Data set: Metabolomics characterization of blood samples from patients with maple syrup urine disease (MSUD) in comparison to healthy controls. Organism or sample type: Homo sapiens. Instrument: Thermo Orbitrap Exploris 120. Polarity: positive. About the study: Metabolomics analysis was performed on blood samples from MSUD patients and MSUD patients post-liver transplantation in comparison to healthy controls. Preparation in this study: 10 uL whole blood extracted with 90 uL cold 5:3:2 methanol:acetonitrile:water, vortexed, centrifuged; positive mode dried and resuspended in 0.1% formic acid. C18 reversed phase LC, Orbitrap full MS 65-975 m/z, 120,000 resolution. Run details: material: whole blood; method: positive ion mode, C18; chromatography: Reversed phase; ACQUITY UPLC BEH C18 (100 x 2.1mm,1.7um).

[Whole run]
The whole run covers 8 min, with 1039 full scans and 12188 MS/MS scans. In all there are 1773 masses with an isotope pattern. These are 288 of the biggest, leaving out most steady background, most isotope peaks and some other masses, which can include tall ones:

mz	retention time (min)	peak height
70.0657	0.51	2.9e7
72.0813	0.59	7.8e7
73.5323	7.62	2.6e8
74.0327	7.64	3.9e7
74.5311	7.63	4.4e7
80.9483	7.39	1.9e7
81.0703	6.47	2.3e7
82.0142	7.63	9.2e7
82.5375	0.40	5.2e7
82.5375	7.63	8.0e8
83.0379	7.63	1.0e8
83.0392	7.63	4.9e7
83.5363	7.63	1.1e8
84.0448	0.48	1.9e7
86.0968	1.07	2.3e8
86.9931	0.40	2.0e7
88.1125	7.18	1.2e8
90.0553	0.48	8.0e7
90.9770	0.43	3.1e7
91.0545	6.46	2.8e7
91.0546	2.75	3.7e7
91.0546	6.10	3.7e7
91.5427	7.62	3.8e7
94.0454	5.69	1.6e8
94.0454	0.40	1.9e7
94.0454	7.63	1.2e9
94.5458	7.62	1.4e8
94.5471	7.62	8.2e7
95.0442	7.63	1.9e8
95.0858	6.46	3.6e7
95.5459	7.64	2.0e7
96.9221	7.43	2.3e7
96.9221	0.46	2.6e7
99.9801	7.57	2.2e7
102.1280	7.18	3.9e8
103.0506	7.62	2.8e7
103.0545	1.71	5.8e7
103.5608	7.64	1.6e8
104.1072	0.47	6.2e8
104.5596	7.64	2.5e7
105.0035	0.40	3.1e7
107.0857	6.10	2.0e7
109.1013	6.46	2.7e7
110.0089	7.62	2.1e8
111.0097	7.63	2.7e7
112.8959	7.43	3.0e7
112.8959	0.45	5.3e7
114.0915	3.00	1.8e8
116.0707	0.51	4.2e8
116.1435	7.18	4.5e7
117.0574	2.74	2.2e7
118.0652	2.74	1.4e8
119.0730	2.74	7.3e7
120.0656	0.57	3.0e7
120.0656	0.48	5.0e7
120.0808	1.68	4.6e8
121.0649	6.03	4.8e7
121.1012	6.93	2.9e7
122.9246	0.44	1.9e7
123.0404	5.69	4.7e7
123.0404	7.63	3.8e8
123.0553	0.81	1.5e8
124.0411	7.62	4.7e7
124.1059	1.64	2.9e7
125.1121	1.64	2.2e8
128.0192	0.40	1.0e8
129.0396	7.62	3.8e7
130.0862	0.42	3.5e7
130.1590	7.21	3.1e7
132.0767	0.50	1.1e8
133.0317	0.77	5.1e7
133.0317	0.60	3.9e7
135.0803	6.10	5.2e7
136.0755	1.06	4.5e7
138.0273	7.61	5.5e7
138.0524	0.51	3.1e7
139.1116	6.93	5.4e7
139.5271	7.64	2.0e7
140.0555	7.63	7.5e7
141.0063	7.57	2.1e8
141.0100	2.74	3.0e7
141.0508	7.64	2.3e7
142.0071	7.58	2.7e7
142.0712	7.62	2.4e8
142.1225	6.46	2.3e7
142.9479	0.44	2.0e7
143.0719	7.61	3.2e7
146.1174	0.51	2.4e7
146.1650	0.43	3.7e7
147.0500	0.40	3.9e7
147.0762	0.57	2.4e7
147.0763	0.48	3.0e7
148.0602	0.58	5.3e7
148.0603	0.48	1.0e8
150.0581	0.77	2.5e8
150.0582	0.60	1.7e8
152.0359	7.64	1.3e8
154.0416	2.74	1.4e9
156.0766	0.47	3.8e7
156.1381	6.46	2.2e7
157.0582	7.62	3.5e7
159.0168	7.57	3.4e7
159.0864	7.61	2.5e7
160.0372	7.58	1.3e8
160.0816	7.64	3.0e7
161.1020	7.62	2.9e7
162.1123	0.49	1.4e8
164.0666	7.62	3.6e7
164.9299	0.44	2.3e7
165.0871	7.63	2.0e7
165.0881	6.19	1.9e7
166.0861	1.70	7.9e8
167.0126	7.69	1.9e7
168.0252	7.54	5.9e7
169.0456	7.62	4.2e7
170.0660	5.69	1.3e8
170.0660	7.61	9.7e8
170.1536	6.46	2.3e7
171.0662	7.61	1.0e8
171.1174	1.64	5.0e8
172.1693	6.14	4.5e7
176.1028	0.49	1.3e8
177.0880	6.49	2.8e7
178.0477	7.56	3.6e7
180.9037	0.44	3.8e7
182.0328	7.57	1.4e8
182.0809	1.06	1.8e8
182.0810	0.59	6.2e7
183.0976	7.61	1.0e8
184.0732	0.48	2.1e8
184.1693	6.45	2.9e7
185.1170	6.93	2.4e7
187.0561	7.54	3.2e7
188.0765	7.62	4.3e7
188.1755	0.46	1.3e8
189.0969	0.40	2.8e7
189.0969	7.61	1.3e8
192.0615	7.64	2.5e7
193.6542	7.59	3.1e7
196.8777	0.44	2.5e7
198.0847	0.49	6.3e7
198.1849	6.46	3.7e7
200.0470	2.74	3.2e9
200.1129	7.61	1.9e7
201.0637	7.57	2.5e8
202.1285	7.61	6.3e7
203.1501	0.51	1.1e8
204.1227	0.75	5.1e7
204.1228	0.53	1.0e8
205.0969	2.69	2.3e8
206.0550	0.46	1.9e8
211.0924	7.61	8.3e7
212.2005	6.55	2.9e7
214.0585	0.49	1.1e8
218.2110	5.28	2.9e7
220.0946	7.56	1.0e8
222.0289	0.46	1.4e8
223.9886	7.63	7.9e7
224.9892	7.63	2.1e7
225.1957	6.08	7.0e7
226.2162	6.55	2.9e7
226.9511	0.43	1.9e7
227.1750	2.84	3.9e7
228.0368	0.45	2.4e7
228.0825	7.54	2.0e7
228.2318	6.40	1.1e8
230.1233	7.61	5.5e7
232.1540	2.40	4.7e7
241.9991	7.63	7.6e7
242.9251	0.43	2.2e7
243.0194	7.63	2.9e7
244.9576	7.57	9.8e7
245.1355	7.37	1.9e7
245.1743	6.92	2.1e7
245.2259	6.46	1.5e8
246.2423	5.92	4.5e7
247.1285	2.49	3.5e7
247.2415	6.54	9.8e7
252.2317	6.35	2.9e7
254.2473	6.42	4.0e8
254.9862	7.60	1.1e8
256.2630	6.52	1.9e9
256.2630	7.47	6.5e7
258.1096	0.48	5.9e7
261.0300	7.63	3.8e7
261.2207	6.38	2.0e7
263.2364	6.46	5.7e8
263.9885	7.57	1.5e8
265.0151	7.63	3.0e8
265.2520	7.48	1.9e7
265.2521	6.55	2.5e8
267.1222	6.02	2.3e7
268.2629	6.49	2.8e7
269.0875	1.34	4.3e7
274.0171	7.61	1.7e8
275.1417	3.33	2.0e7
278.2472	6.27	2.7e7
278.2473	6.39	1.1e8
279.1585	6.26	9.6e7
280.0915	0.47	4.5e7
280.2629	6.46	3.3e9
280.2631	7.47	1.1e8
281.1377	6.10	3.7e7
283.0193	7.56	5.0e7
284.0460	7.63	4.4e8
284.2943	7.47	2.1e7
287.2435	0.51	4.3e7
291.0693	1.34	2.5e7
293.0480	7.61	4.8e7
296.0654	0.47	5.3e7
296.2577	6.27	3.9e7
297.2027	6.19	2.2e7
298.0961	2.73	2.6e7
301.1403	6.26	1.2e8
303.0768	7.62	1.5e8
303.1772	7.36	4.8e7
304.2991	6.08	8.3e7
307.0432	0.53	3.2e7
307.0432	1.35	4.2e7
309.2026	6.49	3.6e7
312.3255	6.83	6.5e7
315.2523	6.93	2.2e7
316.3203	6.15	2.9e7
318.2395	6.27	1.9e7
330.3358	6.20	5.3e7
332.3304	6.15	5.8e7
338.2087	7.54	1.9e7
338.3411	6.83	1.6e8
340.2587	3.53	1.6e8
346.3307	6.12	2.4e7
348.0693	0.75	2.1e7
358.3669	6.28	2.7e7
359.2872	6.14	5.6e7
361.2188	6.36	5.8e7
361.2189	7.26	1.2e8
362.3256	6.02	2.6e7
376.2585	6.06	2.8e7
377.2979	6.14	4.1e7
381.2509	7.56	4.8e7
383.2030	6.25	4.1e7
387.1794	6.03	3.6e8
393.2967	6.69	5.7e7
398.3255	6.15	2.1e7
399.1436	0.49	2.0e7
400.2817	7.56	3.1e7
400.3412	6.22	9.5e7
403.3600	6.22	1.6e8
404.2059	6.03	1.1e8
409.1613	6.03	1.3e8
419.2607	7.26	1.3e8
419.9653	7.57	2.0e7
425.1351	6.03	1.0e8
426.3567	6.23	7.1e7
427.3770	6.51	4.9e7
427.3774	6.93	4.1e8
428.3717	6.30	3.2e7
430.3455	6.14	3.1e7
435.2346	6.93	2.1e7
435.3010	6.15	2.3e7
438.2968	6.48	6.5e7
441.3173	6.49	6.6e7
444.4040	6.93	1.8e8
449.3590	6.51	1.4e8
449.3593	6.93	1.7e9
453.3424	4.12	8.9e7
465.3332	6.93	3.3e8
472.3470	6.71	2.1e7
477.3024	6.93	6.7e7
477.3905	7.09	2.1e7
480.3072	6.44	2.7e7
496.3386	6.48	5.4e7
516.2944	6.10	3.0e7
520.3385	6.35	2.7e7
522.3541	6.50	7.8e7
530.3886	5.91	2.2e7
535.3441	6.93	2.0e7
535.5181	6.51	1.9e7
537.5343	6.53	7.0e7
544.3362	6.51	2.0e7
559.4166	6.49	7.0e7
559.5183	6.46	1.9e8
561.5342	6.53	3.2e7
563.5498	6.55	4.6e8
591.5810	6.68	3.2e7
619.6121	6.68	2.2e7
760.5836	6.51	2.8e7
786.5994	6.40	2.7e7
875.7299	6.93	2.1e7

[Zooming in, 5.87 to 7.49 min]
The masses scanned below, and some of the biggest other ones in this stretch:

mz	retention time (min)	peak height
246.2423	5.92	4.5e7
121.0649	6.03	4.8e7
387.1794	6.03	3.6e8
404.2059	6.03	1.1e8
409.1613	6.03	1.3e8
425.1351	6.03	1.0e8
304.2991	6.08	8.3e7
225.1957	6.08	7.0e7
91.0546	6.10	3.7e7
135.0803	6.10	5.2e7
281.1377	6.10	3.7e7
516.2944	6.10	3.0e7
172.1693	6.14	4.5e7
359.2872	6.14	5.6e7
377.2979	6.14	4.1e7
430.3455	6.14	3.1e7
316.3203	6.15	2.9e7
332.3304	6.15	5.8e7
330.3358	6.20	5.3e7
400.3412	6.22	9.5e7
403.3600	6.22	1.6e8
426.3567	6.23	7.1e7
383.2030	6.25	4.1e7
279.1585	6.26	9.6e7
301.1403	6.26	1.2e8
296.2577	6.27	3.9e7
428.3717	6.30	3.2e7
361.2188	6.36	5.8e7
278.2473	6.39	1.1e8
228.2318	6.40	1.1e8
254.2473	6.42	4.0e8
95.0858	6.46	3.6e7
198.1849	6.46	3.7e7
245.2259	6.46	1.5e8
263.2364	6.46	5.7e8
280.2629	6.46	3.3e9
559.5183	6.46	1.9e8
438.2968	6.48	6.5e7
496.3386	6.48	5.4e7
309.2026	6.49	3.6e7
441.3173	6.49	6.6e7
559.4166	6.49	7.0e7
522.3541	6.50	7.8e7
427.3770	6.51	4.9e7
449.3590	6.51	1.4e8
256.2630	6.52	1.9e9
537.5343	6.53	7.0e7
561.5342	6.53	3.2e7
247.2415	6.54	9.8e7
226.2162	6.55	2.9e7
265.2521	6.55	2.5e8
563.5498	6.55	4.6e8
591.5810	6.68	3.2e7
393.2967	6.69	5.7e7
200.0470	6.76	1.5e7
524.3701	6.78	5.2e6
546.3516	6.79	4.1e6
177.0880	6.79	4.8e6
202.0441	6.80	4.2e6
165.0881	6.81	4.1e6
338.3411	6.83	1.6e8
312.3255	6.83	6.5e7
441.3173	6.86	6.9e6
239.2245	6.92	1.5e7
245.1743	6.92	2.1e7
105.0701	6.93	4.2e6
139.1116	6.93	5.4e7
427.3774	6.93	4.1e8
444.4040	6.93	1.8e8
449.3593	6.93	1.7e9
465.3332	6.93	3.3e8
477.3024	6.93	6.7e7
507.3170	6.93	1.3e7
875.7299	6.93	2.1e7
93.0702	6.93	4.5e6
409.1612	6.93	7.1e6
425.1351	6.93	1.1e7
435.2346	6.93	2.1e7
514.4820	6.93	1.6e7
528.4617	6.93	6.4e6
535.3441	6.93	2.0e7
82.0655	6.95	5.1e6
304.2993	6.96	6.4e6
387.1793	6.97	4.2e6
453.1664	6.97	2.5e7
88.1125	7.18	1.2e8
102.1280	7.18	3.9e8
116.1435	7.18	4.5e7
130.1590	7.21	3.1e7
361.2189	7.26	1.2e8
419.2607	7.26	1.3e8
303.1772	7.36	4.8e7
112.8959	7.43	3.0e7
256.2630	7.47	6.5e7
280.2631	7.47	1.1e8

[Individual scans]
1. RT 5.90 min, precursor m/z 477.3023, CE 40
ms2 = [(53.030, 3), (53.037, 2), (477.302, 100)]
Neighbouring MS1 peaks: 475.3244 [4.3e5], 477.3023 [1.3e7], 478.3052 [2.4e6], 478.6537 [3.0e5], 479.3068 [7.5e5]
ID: Ion formula C22H46NaO9+; adduct and structure open. This ion alone may not settle the call.

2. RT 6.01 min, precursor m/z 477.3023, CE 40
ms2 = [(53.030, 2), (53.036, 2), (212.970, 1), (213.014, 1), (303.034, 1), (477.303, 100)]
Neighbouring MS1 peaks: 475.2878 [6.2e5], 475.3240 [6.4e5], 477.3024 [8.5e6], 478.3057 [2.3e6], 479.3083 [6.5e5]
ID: Ion formula C22H46NaO9+; adduct and structure open. This ion alone may not settle the call.

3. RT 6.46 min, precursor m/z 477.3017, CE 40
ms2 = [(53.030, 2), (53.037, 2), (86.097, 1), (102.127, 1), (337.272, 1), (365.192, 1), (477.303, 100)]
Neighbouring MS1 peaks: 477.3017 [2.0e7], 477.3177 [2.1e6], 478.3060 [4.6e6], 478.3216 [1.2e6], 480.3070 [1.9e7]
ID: Low-mass fragments fit 102.127 C6H16N+, 86.097 C5H12N+. No formula scored well. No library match.

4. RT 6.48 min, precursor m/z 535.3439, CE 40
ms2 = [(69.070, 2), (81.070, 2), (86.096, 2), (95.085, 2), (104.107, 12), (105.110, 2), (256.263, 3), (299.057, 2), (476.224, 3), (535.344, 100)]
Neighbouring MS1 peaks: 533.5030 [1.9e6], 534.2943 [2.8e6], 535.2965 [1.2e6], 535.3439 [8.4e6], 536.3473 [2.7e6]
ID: Low-mass fragments fit 104.107 C5H14NO+, 95.085 C7H11+, 86.096 C5H12N+, 81.070 C6H9+, 69.070 C5H9+. No formula scored well. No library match.

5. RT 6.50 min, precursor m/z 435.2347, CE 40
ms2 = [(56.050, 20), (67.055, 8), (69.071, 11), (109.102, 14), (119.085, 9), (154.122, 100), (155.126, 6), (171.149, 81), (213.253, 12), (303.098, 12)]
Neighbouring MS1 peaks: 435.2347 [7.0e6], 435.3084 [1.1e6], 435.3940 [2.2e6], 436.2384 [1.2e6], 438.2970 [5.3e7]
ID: Ion formula C19H40KO8+; adduct and structure open. This ion alone may not settle the call.

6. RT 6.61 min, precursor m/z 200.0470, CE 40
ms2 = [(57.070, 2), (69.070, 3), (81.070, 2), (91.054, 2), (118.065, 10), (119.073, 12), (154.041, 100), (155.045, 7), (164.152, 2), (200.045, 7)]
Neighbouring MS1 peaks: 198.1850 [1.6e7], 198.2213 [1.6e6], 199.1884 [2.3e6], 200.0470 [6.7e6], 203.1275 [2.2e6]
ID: [M+H]+ of Fenclonine (C9H10ClNO2); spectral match. NC(Cc1ccc(Cl)cc1)C(=O)O. Class: Carboxylic acids and derivatives.
Peak assignments:
118.065 C8H8N+ (CH3ClO2 lost)
119.073 C8H9N+•
154.041 C8H9ClN+ (CH2O2 lost)
200.045 C9H11ClNO2+ precursor

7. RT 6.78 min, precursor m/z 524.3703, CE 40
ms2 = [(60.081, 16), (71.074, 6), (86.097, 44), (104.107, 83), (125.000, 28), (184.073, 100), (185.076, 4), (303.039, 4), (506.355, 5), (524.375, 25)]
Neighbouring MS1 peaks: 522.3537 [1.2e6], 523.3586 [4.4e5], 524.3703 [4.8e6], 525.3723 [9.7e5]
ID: LPC 18:0, C26H54NO7P, [M+H]+; lysophosphatidylcholine by its class-specific fragments. The spectrum gives chain length, not branching or attachment site.
Peak assignments:
60.081 C3H10N+
86.097 C5H12N+
104.107 C5H14NO+
125.000 C2H6O4P+
184.073 C5H15NO4P+
524.375 C26H55NO7P+ precursor

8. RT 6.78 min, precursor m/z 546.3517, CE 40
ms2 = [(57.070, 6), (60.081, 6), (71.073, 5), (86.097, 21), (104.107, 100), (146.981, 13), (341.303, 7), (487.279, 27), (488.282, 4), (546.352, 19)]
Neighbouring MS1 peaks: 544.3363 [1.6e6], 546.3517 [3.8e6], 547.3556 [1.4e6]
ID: Comes out with scan 7, and together they fit one molecule, C26H54NO7P, as [M+H]+ there and [M+Na]+ here. That would make the ion C26H54NNaO7P+.
Peak assignments:
57.070 C4H9+
60.081 C3H10N+
86.097 C5H12N+
104.107 C5H14NO+
146.981 C2H5NaO4P+
487.279 C23H45NaO7P+ (C3H9N lost)
546.352 C26H54NNaO7P+ precursor

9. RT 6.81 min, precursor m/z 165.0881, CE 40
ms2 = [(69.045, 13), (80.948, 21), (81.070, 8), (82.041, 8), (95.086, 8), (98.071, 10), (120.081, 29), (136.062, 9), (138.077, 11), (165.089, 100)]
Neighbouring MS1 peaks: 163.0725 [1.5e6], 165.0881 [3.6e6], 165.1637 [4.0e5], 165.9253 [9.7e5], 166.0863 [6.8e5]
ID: Best ion formula, uncertain: C6H9N6+. This spectrum alone may not be enough to confirm it.
Peak assignments:
69.045 C3H5N2+ (C3H4N4 lost)
82.041 C3H4N3+ (C3H5N3 lost)
98.071 C4H8N3+ (C2HN3 lost)
136.062 C5H6N5+ (CH3N lost)
138.077 C5H8N5+ (HCN lost)
165.089 C6H9N6+ precursor

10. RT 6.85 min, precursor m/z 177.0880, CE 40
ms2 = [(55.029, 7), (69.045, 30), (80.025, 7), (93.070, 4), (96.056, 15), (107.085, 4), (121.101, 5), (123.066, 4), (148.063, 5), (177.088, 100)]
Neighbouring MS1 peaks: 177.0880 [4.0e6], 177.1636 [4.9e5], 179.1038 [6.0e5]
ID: Likely formula C7H8N6 ([M+H]+, ion C7H9N6+).
Peak assignments:
55.029 C2H3N2+
69.045 C3H5N2+
80.025 C3H2N3+ (C4H7N3 lost)
96.056 C4H6N3+ (C3H3N3 lost)
123.066 C5H7N4+ (C2H2N2 lost)
148.063 C6H6N5+ (CH3N lost)
177.088 C7H9N6+ precursor

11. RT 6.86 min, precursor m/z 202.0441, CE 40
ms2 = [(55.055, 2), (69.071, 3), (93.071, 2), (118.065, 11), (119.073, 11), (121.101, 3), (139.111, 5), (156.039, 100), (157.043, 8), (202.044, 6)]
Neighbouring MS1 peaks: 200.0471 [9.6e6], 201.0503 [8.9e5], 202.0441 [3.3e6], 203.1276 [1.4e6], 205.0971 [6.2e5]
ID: Best ion formula, uncertain: C9H11ClNO2+. What was isolated is the M+2 isotope of that ion.

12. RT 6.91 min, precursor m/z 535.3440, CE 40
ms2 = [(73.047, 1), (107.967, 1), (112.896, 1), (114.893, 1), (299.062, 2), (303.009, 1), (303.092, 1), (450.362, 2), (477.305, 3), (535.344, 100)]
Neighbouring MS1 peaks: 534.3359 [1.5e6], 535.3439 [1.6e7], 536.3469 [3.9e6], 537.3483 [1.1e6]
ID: Likely siloxane background ion. A better scan would help confirm this.

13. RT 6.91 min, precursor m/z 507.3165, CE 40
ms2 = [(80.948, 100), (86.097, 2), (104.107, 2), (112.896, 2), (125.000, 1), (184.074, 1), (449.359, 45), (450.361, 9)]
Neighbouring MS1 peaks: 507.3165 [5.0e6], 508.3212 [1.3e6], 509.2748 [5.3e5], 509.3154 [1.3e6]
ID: Best ion formula, uncertain: C26H43N4O6+. This spectrum alone may not be enough to confirm it. Much of the strong signal is not assigned to this ion.

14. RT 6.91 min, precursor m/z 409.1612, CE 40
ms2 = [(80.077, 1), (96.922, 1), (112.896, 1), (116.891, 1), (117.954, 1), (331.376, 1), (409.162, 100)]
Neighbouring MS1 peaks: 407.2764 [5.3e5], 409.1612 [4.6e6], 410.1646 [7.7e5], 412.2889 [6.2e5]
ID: Best ion formula, uncertain: C22H26NaO6+. This ion alone may not settle the call.

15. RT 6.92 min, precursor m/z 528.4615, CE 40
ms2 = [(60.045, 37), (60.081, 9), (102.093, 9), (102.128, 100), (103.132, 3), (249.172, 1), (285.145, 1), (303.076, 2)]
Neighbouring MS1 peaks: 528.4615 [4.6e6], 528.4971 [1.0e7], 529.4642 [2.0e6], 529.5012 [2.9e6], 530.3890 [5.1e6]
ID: Low-mass fragments fit 102.128 C6H16N+, 60.081 C3H10N+, 60.045 C2H6NO+. Candidate ion formulas, none certain: C31H62NO5+ 0.90. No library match. The spectrum may be mixed.

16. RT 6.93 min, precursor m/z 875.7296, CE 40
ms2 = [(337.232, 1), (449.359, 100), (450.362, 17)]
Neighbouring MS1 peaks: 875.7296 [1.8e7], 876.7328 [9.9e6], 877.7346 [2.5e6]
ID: Ion formula C52H100NaO8+; adduct and structure open. Likely class: Fatty Acyls.
Peak assignments:
449.359 C26H50NaO4+

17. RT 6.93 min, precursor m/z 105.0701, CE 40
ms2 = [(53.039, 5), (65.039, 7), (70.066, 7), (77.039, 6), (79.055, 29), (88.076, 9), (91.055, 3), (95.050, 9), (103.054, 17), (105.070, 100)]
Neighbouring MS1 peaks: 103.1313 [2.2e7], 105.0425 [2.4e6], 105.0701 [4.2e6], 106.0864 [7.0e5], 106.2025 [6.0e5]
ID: Neutral losses: C2H4 to 77.039. Low-mass fragments fit 103.054 C8H7+, 91.055 C7H7+, 79.055 C6H7+, 77.039 C6H5+, 65.039 C5H5+, 53.039 C4H5+. No formula scored well. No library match.

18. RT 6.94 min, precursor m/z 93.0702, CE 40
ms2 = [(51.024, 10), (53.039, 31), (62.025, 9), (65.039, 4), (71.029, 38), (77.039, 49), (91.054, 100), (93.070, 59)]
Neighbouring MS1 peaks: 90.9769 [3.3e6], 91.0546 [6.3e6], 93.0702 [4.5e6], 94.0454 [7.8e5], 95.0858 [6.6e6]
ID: Low-mass fragments fit 91.054 C7H7+, 77.039 C6H5+, 53.039 C4H5+. No formula scored well. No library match.

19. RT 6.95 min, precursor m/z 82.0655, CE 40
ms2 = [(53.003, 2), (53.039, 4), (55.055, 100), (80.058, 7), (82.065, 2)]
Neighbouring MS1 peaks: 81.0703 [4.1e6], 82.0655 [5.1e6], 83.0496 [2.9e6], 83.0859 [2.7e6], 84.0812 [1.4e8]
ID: Best ion formula, uncertain: C5H8N+.
Peak assignments:
53.039 C4H5+ (CH3N lost)
55.055 C4H7+ (HCN lost)

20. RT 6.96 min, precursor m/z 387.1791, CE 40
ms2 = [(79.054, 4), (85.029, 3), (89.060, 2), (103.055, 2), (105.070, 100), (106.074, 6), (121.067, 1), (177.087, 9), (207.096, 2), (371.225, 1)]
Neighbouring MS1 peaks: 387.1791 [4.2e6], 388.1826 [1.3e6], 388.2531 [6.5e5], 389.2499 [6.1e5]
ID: Elutes with scan 14, and the two masses fit one molecule, C22H26O6, as [M+Na]+ there and [M+H]+ here. Tentatively Cc1ccc(C2OC3COC(c4ccc(C)cc4)OC3C(C(O)CO)O2)cc1 (C22H26O6, [M+H]+).
Ranked candidates for C22H26O6 [M+H]+:
Cc1ccc(C2OC3COC(c4ccc(C)cc4)OC3C(C(O)CO)O2)cc1, p=0.59
none of these, p=0.41
Peak assignments:
105.070 C8H9+

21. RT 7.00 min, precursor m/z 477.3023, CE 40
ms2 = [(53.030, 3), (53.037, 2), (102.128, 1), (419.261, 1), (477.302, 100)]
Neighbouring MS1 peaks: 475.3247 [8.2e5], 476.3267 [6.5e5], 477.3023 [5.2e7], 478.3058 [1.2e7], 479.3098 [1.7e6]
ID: Ion formula C22H46NaO9+; adduct and structure open. This ion alone may not settle the call.

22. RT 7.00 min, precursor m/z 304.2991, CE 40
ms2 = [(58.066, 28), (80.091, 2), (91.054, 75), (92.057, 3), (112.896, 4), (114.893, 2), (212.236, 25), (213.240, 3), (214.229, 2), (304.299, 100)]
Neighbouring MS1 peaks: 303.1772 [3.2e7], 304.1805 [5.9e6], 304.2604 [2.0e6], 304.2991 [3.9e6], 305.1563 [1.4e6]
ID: [M]+ of C21H38N; a weak lead is Benzododecinium, CCCCCCCCCCCC[N+](C)(C)Cc1ccccc1 or something close to it. This spectrum alone may not be enough to confirm it. The spectrum may be mixed.
Peak assignments:
58.066 C3H8N+
91.054 C7H7+
304.299 C21H38N+ precursor

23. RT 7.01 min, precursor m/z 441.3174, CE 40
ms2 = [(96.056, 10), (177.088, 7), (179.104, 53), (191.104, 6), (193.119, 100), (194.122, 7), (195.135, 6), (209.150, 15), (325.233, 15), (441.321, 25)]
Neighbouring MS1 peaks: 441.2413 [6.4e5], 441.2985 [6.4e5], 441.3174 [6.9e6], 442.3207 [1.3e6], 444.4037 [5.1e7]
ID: Low-mass fragments fit 96.056 C4H6N3+. Candidate ion formulas, none certain: C21H41N6O4+ 0.12. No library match.

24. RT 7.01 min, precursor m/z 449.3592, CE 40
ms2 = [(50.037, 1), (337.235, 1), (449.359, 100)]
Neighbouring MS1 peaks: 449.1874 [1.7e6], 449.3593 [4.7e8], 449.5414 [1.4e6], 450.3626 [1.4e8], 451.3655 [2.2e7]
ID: Likely formula C26H50O4 ([M+Na]+, ion C26H50NaO4+).
Ranked candidates for C26H50O4 [M+Na]+:
bis (2ethylhexyl) sebacate, CCCCC(CC)COC(=O)CCCCCCCCC(=O)OCC(CC)CCCC, p=0.16
Dioctyl sebacate, CCCCCCCCOC(=O)CCCCCCCCC(=O)OCCCCCCCC, p=0.12
bis(6-methylheptyl) decanedioate, CC(C)CCCCCOC(=O)CCCCCCCCC(=O)OCCCCCC(C)C, p=0.07
none of these, p=0.65
Peak assignments:
337.235 C18H34NaO4+
449.359 C26H50NaO4+ precursor

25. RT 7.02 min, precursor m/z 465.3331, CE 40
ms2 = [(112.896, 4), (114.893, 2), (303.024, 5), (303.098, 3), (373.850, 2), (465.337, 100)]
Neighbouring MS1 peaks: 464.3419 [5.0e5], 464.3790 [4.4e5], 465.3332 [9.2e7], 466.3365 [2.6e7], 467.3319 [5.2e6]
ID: Appears at about the same time as scan 24, and the two masses fit one molecule, C26H50O4, as [M+Na]+ there and [M+K]+ here. The ion is then C26H50KO4+.

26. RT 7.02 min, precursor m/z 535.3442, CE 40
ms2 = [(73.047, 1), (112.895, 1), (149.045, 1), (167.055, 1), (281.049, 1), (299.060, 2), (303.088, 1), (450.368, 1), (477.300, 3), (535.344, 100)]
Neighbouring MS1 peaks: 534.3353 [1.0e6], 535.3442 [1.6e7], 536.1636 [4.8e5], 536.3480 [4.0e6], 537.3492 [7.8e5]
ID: Low-mass fragments fit 149.045 C5H9O5+. No formula scored well. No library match.

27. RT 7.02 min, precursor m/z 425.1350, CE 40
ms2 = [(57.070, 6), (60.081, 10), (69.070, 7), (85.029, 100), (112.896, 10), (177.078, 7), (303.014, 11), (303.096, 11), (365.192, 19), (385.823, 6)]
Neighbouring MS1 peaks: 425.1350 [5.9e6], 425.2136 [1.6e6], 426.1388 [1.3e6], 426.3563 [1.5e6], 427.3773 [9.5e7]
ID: Appears at about the same time as scan 20, and the two masses fit one molecule, C22H26O6, as [M+H]+ there and [M+K]+ here. Tentatively Cc1ccc(C2OC3COC(c4ccc(C)cc4)OC3C(C(O)CO)O2)cc1 (C22H26O6, [M+K]+). This ion alone may not settle the call.
Peak assignments:
57.070 C4H9+
69.070 C5H9+
85.029 C4H5O2+

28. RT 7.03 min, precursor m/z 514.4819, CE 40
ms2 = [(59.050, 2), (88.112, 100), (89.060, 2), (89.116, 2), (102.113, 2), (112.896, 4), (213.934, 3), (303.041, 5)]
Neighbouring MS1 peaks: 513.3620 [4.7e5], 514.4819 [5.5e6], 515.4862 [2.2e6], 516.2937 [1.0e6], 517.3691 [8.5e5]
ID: Best ion formula, uncertain: C31H64NO4+. A better scan would help confirm this.
Peak assignments:
88.112 C5H14N+

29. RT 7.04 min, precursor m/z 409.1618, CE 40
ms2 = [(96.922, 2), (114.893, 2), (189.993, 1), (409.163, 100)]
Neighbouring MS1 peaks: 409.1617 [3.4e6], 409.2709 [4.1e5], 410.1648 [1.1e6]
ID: Appears at about the same time as scan 20, and the two masses fit one molecule, C22H26O6, as [M+H]+ there and [M+Na]+ here. That would make the ion C22H26NaO6+.

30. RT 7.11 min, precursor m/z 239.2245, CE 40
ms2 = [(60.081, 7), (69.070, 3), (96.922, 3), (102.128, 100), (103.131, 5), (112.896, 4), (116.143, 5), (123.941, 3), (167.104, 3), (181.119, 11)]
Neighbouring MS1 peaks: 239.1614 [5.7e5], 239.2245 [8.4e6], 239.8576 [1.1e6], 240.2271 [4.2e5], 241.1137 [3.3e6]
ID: Low-mass fragments fit 102.128 C6H16N+, 60.081 C3H10N+. No formula scored well. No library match.

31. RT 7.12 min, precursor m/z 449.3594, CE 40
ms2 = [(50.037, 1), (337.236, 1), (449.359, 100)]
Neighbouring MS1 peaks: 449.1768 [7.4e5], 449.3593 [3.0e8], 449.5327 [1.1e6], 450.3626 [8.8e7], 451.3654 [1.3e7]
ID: Likely formula C26H50O4 ([M+Na]+, ion C26H50NaO4+).
Ranked candidates for C26H50O4 [M+Na]+:
bis (2ethylhexyl) sebacate, CCCCC(CC)COC(=O)CCCCCCCCC(=O)OCC(CC)CCCC, p=0.16
Dioctyl sebacate, CCCCCCCCOC(=O)CCCCCCCCC(=O)OCCCCCCCC, p=0.12
bis(6-methylheptyl) decanedioate, CC(C)CCCCCOC(=O)CCCCCCCCC(=O)OCCCCCC(C)C, p=0.07
none of these, p=0.65
Peak assignments:
337.236 C18H34NaO4+
449.359 C26H50NaO4+ precursor

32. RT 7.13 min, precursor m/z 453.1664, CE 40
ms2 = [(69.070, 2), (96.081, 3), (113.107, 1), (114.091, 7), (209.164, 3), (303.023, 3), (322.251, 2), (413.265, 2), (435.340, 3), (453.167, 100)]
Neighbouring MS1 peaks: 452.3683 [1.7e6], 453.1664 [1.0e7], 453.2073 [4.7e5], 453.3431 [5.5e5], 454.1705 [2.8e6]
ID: Best ion formula, uncertain: C24H30KO6+. This ion alone may not settle the call.

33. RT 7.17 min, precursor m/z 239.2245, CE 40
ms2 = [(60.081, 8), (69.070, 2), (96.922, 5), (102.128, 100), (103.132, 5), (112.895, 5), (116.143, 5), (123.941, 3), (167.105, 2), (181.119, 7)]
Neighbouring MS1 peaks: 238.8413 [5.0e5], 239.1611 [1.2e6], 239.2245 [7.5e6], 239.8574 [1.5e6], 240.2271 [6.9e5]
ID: Low-mass fragments fit 102.128 C6H16N+, 60.081 C3H10N+. No formula scored well. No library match.

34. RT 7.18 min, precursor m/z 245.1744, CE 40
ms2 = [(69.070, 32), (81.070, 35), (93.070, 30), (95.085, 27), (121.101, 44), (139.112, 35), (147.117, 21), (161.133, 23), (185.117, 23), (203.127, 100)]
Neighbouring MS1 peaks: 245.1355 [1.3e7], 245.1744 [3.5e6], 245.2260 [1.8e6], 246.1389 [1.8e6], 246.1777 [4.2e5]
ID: Likely formula C13H24O4 ([M+H]+, ion C13H25O4+).
Peak assignments:
69.070 C5H9+
81.070 C6H9+
93.070 C7H9+
95.085 C7H11+
121.101 C9H13+
139.112 C9H15O+
147.117 C11H15+
161.133 C12H17+
185.117 C10H17O3+ (C3H8O lost)
203.127 C10H19O4+ (C3H6 lost)

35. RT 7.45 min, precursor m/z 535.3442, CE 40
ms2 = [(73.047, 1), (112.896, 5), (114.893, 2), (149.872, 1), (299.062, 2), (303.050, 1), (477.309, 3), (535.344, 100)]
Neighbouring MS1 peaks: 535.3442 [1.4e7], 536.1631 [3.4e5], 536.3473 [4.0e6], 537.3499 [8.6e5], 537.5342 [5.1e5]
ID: Likely siloxane background ion. A better scan would help confirm this.

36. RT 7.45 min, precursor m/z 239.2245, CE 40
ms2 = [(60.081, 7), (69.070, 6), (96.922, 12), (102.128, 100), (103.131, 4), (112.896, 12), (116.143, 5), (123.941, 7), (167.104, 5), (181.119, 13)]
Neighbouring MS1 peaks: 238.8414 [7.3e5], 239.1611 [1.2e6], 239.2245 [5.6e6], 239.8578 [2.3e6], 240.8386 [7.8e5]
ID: Low-mass fragments fit 102.128 C6H16N+, 60.081 C3H10N+. No formula scored well. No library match.

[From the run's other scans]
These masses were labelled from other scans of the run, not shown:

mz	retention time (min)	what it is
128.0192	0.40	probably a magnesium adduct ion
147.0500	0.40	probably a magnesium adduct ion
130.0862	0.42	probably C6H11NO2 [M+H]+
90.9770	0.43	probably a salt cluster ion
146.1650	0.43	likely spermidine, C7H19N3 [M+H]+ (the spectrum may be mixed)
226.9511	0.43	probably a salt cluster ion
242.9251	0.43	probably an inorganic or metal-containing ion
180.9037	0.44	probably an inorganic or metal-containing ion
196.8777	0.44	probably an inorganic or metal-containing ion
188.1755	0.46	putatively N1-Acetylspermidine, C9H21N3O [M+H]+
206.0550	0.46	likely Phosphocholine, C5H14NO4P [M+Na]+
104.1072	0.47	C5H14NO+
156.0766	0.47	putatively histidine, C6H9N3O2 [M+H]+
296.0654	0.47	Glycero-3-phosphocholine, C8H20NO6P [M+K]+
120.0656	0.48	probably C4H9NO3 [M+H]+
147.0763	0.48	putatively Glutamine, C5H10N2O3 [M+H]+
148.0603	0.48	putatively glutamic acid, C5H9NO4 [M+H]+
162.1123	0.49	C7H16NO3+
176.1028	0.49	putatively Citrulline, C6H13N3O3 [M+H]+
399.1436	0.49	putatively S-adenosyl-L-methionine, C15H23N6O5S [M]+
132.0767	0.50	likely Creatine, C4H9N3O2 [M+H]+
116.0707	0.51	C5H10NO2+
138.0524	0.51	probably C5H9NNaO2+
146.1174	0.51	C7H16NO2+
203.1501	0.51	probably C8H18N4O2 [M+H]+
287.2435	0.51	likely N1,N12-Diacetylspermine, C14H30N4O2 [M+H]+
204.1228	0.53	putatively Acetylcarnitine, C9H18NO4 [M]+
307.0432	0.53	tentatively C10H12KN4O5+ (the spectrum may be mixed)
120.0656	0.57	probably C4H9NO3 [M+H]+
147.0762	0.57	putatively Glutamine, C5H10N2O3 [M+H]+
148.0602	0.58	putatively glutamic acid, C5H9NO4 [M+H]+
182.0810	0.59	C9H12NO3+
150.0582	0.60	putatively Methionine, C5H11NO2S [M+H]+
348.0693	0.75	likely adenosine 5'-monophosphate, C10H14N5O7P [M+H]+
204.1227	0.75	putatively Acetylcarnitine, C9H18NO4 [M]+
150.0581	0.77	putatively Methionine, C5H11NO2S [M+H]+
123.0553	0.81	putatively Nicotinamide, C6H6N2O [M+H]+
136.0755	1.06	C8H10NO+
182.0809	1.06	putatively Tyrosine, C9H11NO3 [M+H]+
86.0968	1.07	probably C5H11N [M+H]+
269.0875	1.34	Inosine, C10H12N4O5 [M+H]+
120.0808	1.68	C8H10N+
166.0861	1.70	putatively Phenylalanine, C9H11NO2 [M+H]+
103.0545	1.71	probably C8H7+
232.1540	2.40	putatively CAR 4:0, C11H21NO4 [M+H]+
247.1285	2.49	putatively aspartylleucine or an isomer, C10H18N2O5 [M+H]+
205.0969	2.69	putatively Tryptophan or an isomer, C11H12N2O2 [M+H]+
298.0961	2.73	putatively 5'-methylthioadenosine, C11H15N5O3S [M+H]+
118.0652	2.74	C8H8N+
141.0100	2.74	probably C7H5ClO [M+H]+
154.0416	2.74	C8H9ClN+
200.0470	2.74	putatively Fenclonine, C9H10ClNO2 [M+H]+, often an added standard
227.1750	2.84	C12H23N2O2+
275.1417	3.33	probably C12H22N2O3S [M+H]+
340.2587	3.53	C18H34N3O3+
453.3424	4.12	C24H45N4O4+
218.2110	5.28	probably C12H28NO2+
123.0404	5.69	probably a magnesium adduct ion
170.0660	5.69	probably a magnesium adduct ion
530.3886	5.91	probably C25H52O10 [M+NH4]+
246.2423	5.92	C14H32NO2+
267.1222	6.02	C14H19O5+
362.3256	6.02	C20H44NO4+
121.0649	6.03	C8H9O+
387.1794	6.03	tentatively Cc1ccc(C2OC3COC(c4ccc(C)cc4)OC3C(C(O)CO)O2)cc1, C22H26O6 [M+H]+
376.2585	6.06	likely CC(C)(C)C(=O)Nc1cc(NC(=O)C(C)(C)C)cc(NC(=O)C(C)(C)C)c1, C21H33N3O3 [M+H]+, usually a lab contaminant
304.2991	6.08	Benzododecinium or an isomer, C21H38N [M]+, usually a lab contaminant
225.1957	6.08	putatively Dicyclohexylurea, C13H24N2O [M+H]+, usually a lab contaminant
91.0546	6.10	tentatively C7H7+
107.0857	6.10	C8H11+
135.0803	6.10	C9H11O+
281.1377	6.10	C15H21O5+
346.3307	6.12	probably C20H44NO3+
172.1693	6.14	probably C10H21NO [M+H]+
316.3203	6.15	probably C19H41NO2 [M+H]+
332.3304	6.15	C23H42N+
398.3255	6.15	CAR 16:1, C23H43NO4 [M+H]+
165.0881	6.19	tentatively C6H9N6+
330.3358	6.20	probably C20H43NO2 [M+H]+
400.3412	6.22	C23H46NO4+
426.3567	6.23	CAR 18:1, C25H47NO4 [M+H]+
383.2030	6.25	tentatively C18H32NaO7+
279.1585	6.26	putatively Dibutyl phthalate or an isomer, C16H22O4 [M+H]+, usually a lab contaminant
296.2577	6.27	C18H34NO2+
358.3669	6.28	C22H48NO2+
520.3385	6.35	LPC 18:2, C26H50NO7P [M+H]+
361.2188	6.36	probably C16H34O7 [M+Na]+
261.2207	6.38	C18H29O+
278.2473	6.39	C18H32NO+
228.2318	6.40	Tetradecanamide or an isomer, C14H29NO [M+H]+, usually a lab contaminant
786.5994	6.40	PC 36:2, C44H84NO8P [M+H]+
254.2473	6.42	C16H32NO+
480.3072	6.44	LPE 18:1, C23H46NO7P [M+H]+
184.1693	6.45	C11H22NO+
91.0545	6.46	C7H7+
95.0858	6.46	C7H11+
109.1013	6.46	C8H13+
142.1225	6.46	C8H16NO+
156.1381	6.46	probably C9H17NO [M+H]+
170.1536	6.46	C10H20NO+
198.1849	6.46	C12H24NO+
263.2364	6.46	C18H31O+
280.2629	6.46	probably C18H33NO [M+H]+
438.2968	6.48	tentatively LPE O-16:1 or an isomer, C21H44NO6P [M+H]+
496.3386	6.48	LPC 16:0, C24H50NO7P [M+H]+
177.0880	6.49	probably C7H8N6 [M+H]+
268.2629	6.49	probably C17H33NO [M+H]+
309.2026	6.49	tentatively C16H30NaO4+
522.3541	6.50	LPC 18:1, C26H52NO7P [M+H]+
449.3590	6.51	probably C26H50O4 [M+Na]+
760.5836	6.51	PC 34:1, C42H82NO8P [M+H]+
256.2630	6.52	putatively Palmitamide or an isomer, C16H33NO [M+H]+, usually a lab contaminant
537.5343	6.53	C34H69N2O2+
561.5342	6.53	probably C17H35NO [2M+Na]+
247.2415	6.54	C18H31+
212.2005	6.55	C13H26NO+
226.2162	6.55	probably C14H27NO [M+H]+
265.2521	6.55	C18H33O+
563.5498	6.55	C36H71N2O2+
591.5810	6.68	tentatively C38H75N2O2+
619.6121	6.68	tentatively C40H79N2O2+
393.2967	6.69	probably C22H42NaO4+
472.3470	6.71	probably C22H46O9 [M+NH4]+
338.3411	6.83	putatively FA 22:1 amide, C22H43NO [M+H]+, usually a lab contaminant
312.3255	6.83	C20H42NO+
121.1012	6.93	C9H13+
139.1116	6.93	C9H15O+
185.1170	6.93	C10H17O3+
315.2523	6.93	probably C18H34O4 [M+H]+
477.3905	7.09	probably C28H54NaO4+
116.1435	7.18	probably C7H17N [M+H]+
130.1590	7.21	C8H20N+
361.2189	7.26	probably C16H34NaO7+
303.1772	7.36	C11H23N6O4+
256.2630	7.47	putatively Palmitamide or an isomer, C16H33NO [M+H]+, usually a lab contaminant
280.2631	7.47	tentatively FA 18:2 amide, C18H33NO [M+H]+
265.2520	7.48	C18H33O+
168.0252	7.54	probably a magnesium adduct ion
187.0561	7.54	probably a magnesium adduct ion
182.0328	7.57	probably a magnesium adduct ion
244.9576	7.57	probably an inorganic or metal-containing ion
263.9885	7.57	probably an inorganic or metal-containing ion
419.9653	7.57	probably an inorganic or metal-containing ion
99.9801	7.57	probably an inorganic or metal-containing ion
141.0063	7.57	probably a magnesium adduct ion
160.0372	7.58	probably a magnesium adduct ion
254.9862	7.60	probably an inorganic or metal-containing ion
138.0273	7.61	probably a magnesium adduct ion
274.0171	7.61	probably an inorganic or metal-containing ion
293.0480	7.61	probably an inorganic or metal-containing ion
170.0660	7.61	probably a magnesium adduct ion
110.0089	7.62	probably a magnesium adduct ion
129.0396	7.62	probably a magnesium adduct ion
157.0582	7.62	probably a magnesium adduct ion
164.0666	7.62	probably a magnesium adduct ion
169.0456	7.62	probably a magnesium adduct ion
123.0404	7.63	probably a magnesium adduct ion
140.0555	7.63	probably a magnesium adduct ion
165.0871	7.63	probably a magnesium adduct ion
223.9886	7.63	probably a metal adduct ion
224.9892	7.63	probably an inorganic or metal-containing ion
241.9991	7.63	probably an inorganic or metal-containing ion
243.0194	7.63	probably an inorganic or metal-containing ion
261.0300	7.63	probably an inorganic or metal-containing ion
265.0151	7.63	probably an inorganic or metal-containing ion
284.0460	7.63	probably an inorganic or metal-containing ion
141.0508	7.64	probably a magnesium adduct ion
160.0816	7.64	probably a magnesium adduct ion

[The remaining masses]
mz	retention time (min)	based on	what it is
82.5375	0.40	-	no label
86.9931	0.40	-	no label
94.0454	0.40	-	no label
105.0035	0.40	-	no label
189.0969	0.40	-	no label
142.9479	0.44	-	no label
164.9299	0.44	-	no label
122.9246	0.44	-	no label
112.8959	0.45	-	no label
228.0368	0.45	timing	probably [M+2Na-H]+ of the molecule that gives 206.0550 (likely Phosphocholine)
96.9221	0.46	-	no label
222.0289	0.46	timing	probably [M+K]+ of the molecule that gives 206.0550 (likely Phosphocholine)
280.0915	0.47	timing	probably [M+Na]+ of the molecule that gives 296.0654 (Glycero-3-phosphocholine)
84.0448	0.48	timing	probably [M+H-2H2O]+ of the molecule that gives 120.0656 (C4H9NO3)
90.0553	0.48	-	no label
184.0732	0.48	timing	probably [M+H]+ of the molecule that gives 206.0550 (likely Phosphocholine)
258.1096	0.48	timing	probably [M+H]+ of the molecule that gives 296.0654 (Glycero-3-phosphocholine)
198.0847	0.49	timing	probably [M+Na]+ of the molecule that gives 176.1028 (putatively Citrulline)
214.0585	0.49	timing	probably [M+K]+ of the molecule that gives 176.1028 (putatively Citrulline)
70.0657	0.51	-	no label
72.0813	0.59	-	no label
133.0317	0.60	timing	probably [M+H-NH3]+ of the molecule that gives 150.0582 (putatively Methionine)
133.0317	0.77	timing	probably [M+H-NH3]+ of the molecule that gives 150.0581 (putatively Methionine)
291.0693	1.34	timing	probably [M+Na]+ of the molecule that gives 269.0875 (Inosine)
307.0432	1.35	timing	probably [M+K]+ of the molecule that gives 269.0875 (Inosine)
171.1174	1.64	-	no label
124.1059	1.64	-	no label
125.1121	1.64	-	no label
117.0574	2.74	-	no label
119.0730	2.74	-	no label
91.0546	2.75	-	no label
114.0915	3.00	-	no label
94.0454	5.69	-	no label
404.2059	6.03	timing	probably [M+NH4]+ of the molecule that gives 387.1794 (C22H26O6)
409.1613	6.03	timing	probably [M+Na]+ of the molecule that gives 387.1794 (C22H26O6)
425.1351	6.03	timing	probably [M+K]+ of the molecule that gives 387.1794 (C22H26O6)
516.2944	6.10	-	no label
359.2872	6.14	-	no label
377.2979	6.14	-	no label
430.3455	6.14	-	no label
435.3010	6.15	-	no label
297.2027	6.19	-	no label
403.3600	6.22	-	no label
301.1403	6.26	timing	probably [M+Na]+ of the molecule that gives 279.1585 (putatively Dibutyl phthalate or an isomer), usually a lab contaminant
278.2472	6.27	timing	probably [M+H-H2O]+ of the molecule that gives 296.2577 (C18H33NO2)
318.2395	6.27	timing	probably [M+Na]+ of the molecule that gives 296.2577 (C18H33NO2)
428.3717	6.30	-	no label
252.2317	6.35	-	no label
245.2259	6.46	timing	probably [M+H-H2O]+ of the molecule that gives 263.2364 (C18H30O)
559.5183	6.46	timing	probably [2M+H]+ of the molecule that gives 280.2629 (C18H33NO)
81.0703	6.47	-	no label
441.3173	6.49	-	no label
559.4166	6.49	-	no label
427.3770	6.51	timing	probably [M+H]+ of the molecule that gives 449.3590 (C26H50O4)
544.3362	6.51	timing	probably [M+Na]+ of the molecule that gives 522.3541 (LPC 18:1)
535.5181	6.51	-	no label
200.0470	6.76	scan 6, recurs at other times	putatively Fenclonine, C9H10ClNO2 [M+H]+, often an added standard (perhaps background, or a peak's tail)
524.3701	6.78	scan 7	LPC 18:0, C26H54NO7P [M+H]+
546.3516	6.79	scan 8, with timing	probably [M+Na]+ of the molecule that gives 524.3701 (LPC 18:0)
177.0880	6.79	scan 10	probably C7H8N6 [M+H]+
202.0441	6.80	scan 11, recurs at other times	perhaps an isotope peak of C9H11ClNO2+ (perhaps background, or a peak's tail)
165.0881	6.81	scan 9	tentatively C6H9N6+
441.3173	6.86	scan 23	no label
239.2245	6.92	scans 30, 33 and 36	no label
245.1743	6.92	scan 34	probably C13H24O4 [M+H]+
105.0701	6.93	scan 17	no label
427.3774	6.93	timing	probably [M+H]+ of the molecule that gives 449.3593 (C26H50O4)
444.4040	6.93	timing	probably [M+NH4]+ of the molecule that gives 449.3593 (C26H50O4)
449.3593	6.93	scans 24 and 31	probably C26H50O4 [M+Na]+
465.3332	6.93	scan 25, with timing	probably [M+K]+ of the molecule that gives 449.3593 (C26H50O4)
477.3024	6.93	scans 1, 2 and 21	probably C22H46NaO9+
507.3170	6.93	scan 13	tentatively C26H43N4O6+ (the spectrum may be mixed)
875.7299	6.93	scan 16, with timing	probably [2M+Na]+ of the molecule that gives 449.3593 (C26H50O4)
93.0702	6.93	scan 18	no label
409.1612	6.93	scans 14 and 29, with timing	probably [M+Na]+ of the molecule that gives 425.1351 (C22H26O6)
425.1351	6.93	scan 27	tentatively Cc1ccc(C2OC3COC(c4ccc(C)cc4)OC3C(C(O)CO)O2)cc1, C22H26O6 [M+K]+
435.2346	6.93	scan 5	probably C19H40KO8+
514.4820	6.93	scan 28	tentatively C31H64NO4+
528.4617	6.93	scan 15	no label
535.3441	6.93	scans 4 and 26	no label
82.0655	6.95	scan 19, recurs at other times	tentatively C5H8N+ (perhaps background, or a peak's tail)
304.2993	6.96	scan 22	tentatively Benzododecinium or an isomer, C21H38N [M]+ (the spectrum may be mixed), usually a lab contaminant
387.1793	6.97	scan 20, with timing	probably [M+H]+ of the molecule that gives 425.1351 (C22H26O6)
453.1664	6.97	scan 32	tentatively C24H30KO6+
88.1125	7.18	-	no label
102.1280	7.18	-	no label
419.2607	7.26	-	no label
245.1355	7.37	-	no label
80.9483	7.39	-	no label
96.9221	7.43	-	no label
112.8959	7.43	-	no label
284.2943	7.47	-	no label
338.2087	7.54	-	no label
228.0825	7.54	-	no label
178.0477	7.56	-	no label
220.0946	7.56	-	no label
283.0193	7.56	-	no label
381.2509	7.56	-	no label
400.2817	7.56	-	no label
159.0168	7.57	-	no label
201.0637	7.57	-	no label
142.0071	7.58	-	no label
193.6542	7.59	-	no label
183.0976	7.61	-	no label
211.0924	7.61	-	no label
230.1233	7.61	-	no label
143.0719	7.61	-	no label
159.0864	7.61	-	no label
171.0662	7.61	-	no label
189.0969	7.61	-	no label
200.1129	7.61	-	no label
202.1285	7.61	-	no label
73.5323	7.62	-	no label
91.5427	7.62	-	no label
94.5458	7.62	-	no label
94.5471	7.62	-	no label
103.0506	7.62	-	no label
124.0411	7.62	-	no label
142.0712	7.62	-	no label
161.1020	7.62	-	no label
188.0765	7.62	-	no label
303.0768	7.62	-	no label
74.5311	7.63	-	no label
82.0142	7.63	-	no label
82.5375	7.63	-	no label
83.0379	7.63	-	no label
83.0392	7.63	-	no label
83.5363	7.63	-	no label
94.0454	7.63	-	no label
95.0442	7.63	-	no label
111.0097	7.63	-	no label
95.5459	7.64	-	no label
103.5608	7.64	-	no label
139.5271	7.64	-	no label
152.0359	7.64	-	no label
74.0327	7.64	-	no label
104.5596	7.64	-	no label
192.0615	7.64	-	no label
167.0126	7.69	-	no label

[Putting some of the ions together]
- At 0.46 min, 4 masses probably come from one molecule, likely Phosphocholine (C5H14NO4P): 206.0550 [M+Na]+, 184.0732 [M+H]+, 222.0289 [M+K]+ and 228.0368 [M+2Na-H]+.
- At 0.47 min, 3 masses probably come from one molecule, Glycero-3-phosphocholine (C8H20NO6P): 296.0654 [M+K]+, 258.1096 [M+H]+ and 280.0915 [M+Na]+.
- At 0.48 min, 2 masses probably come from one molecule, C4H9NO3: 120.0656 [M+H]+ and 84.0448 [M+H-2H2O]+.
- At 0.49 min, 3 masses probably come from one molecule, putatively Citrulline (C6H13N3O3): 176.1028 [M+H]+, 198.0847 [M+Na]+ and 214.0585 [M+K]+.
- At 0.60 min, 2 masses probably come from one molecule, putatively Methionine (C5H11NO2S): 150.0582 [M+H]+ and 133.0317 [M+H-NH3]+.
- At 0.77 min, 2 masses probably come from one molecule, putatively Methionine (C5H11NO2S): 150.0581 [M+H]+ and 133.0317 [M+H-NH3]+.
- At 1.34 min, 3 masses probably come from one molecule, Inosine (C10H12N4O5): 269.0875 [M+H]+, 291.0693 [M+Na]+ and 307.0432 [M+K]+.
- At 6.03 min, 4 masses probably come from one molecule, tentatively Cc1ccc(C2OC3COC(c4ccc(C)cc4)OC3C(C(O)CO)O2)cc1 (C22H26O6): 387.1794 [M+H]+, 409.1613 [M+Na]+, 404.2059 [M+NH4]+ and 425.1351 [M+K]+.
- At 6.26 min, 2 masses probably come from one molecule, putatively Dibutyl phthalate or an isomer (C16H22O4), usually a lab contaminant: 279.1585 [M+H]+ and 301.1403 [M+Na]+.
- At 6.27 min, 3 masses probably come from one molecule, C18H33NO2: 296.2577 [M+H]+, 318.2395 [M+Na]+ and 278.2472 [M+H-H2O]+.
- At 6.46 min, 2 masses probably come from one molecule, C18H33NO: 280.2629 [M+H]+ and 559.5183 [2M+H]+.
- At 6.46 min, 2 masses probably come from one molecule, C18H30O: 263.2364 [M+H]+ and 245.2259 [M+H-H2O]+.
- At 6.50 min, 2 masses probably come from one molecule, LPC 18:1 (C26H52NO7P): 522.3541 [M+H]+ and 544.3362 [M+Na]+.
- At 6.51 min, 2 masses probably come from one molecule, C26H50O4: 449.3590 [M+Na]+ and 427.3770 [M+H]+.
- At 6.78 min, 2 masses probably come from one molecule, LPC 18:0 (C26H54NO7P): 524.3701 [M+H]+ and 546.3516 [M+Na]+.
- At 6.93 min, 5 masses probably come from one molecule, C26H50O4: 449.3593 [M+Na]+, 427.3774 [M+H]+, 444.4040 [M+NH4]+, 465.3332 [M+K]+ and 875.7299 [2M+Na]+.
- At 6.93 min, 3 masses probably come from one molecule, tentatively Cc1ccc(C2OC3COC(c4ccc(C)cc4)OC3C(C(O)CO)O2)cc1 (C22H26O6): 425.1351 [M+K]+, 387.1793 [M+H]+ and 409.1612 [M+Na]+.